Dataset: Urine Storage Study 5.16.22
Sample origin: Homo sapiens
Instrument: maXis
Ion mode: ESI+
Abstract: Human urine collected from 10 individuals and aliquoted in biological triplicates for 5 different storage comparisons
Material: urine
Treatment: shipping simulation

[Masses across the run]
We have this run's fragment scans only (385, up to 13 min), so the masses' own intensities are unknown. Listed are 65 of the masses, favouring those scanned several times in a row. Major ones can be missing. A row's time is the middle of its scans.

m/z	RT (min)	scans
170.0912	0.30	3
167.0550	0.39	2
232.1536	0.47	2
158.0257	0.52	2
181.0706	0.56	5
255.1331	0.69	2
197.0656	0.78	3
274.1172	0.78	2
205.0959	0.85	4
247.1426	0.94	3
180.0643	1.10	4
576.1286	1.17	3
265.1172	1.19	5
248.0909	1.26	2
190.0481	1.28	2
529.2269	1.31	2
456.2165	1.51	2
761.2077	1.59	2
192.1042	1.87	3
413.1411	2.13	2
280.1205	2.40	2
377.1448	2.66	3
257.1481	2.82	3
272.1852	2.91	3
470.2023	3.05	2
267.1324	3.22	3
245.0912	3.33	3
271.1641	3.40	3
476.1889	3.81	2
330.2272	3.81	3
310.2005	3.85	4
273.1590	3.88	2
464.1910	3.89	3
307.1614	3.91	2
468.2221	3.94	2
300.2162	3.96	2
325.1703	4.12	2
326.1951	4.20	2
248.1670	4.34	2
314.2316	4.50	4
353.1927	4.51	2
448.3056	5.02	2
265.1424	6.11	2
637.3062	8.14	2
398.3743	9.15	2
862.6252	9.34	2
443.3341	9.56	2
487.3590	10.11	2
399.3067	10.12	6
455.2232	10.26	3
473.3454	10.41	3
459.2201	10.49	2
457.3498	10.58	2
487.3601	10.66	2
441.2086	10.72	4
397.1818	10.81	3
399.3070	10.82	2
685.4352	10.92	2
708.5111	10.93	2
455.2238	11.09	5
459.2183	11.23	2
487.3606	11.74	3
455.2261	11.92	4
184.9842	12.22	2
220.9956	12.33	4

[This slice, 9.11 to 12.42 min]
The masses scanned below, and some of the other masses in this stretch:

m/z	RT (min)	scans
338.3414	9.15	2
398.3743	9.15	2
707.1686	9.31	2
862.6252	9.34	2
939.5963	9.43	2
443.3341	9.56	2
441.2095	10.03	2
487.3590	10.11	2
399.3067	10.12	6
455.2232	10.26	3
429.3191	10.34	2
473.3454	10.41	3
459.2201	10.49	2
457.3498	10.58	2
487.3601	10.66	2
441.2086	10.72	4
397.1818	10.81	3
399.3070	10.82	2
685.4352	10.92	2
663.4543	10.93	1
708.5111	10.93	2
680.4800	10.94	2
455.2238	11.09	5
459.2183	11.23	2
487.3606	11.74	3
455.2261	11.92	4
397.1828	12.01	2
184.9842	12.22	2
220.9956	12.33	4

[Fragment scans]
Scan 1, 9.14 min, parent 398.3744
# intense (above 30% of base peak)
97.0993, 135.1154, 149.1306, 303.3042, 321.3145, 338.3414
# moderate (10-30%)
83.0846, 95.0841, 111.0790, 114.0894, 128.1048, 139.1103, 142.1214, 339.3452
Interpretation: Fragments with one fitting formula: 149.1306 C11H17+, 135.1154 C10H15+, 97.0993 C7H13+, 95.0841 C7H11+, 83.0846 C6H11+. Formula: undetermined. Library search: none.

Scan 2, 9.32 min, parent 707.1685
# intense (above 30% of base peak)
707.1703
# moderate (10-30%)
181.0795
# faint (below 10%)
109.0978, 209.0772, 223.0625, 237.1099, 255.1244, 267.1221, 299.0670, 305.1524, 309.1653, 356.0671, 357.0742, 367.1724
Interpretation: Reads as siloxane background ion. This scan alone may not settle the call. Confidence 0.93.

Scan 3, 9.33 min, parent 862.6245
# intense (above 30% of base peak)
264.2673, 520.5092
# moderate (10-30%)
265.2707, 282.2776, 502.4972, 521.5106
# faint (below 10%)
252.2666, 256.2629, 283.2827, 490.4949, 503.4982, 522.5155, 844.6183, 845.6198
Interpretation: Lipid Hex2Cer 18:1;O2/16:0 (C46H87NO13, [M+H]+), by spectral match.
Fragment ions:
502.4972 = C34H64NO+
490.4949 = C33H64NO+
282.2776 = C18H36NO+
264.2673 = C18H34N+
256.2629 = C16H34NO+
252.2666 = C17H34N+

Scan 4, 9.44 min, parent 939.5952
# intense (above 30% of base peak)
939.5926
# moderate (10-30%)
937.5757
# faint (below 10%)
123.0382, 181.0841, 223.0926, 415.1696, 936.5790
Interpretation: Best ion formula, uncertain: C56H84NaO10+. Another ion of the same compound would help confirm this.

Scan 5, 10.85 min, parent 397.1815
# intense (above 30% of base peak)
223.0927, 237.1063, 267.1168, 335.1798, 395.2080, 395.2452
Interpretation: C18H30NaO8+; most likely C18H30O8 as [M+Na]+. No structure assigned. This scan alone may not settle the call. Confidence 0.91.
Fragment ions:
335.1798 = C17H28NaO5+ (loss of CH2O3)
267.1168 = C12H20NaO5+ (loss of C6H10O3)
237.1063 = C11H18NaO4+ (loss of C7H12O4)
223.0927 = C10H16NaO4+ (loss of C8H14O4)

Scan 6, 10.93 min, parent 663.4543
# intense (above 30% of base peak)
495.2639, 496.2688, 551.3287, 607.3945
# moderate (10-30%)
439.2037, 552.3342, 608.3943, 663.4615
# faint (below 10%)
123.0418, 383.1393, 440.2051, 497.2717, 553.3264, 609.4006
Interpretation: C42H63O4P, seen as [M+H]+. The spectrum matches Tris(2,4-di-tert-butylphenyl)phosphate, CC(C)(C)c1ccc(OP(=O)(Oc2ccc(C(C)(C)C)cc2C(C)(C)C)Oc2ccc(C(C)(C)C)cc2C(C)(C)C)c(C(C)(C)C)c1 (MSI level 2).
Fragment ions:
608.3943 = C38H57O4P+•
495.2639 = C30H40O4P+ (loss of C12H24)
383.1393 = C22H24O4P+

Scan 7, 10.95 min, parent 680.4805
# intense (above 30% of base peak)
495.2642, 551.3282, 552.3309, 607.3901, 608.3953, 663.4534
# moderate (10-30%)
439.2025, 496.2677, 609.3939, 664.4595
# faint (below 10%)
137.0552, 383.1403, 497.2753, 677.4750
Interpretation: Appears at about the same time as scan 6, and the two masses fit one molecule, C42H63O4P, as [M+H]+ there and [M+NH4]+ here. Likely Tris(2,4-di-tert-butylphenyl)phosphate, CC(C)(C)c1ccc(OP(=O)(Oc2ccc(C(C)(C)C)cc2C(C)(C)C)Oc2ccc(C(C)(C)C)cc2C(C)(C)C)c(C(C)(C)C)c1 (C42H63O4P, [M+NH4]+).

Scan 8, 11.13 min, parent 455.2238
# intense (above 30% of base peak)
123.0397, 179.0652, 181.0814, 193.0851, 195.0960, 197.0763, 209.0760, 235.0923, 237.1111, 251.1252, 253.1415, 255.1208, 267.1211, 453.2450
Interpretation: Best ion formula, uncertain: C21H36NaO9+. The call may need more than this one scan. Confidence 0.67.
Fragment ions:
267.1211 = C14H19O5+
255.1208 = C13H19O5+
253.1415 = C14H21O4+
251.1252 = C14H19O4+
237.1111 = C13H17O4+
235.0923 = C11H16NaO4+
209.0760 = C9H14NaO4+
197.0763 = C8H14NaO4+
195.0960 = C9H16NaO3+
193.0851 = C11H13O3+
181.0814 = C8H14NaO3+
179.0652 = C8H12NaO3+
123.0397 = C5H8NaO2+

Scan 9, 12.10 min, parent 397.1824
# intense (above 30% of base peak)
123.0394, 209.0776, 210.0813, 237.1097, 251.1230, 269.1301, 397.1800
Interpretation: C18H30NaO8+; most likely C18H30O8 as [M+Na]+. No structure assigned. This scan alone may not settle the call. Confidence 0.79.
Fragment ions:
397.1800 = precursor
251.1230 = C12H20NaO4+ (loss of C6H10O4)
237.1097 = C13H17O4+
123.0394 = C5H8NaO2+

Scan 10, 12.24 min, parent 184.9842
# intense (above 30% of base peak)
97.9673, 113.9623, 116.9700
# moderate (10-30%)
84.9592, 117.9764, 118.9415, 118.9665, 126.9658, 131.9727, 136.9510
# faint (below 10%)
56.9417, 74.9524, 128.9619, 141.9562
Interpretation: Reads as inorganic or metal-containing ion. Confidence 0.80.

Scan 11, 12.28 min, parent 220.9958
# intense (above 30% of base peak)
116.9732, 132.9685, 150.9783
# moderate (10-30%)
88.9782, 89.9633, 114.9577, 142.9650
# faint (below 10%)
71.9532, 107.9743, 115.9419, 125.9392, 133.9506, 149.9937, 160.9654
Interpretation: Reads as inorganic or metal-containing ion. Confidence 0.80.

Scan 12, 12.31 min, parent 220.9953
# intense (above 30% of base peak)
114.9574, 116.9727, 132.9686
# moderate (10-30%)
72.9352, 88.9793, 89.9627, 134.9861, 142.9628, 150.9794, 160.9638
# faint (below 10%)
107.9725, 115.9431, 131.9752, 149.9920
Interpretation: Reads as inorganic or metal-containing ion. Confidence 0.80.

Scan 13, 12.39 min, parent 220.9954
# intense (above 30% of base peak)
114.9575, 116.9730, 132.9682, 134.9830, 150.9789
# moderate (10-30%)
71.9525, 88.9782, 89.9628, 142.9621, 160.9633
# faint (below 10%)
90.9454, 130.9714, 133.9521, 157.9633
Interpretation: Reads as inorganic or metal-containing ion. Confidence 0.80.

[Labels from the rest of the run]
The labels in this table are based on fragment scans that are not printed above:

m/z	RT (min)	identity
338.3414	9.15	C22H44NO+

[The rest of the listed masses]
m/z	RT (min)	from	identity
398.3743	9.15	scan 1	no label
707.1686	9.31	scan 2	probably a siloxane background ion
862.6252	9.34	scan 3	putatively Hex2Cer 18:1;O2/16:0, C46H87NO13 [M+H]+
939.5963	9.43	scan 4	tentatively C56H84NaO10+
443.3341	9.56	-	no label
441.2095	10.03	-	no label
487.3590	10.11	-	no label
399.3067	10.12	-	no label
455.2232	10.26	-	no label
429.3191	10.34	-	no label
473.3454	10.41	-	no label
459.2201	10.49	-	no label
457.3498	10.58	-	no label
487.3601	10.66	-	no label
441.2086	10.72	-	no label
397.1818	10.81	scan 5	probably C18H30O8 [M+Na]+
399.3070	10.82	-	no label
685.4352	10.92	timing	probably [M+Na]+ of the molecule that gives 663.4543 (putatively Tris(2,4-di-tert-butylphenyl)phosphate), usually a lab contaminant
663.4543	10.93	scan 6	putatively Tris(2,4-di-tert-butylphenyl)phosphate, C42H63O4P [M+H]+, usually a lab contaminant
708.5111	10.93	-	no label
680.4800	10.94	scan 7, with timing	probably [M+NH4]+ of the molecule that gives 663.4543 (putatively Tris(2,4-di-tert-butylphenyl)phosphate), usually a lab contaminant
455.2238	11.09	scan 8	tentatively C21H36NaO9+
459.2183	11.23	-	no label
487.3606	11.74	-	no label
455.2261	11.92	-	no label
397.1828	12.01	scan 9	probably C18H30O8 [M+Na]+
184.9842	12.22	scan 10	probably an inorganic or metal-containing ion
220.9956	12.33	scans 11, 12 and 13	probably an inorganic or metal-containing ion

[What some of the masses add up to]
- At 10.93 min, 3 masses probably come from one molecule, putatively Tris(2,4-di-tert-butylphenyl)phosphate (C42H63O4P), usually a lab contaminant: 663.4543 [M+H]+, 685.4352 [M+Na]+ and 680.4800 [M+NH4]+.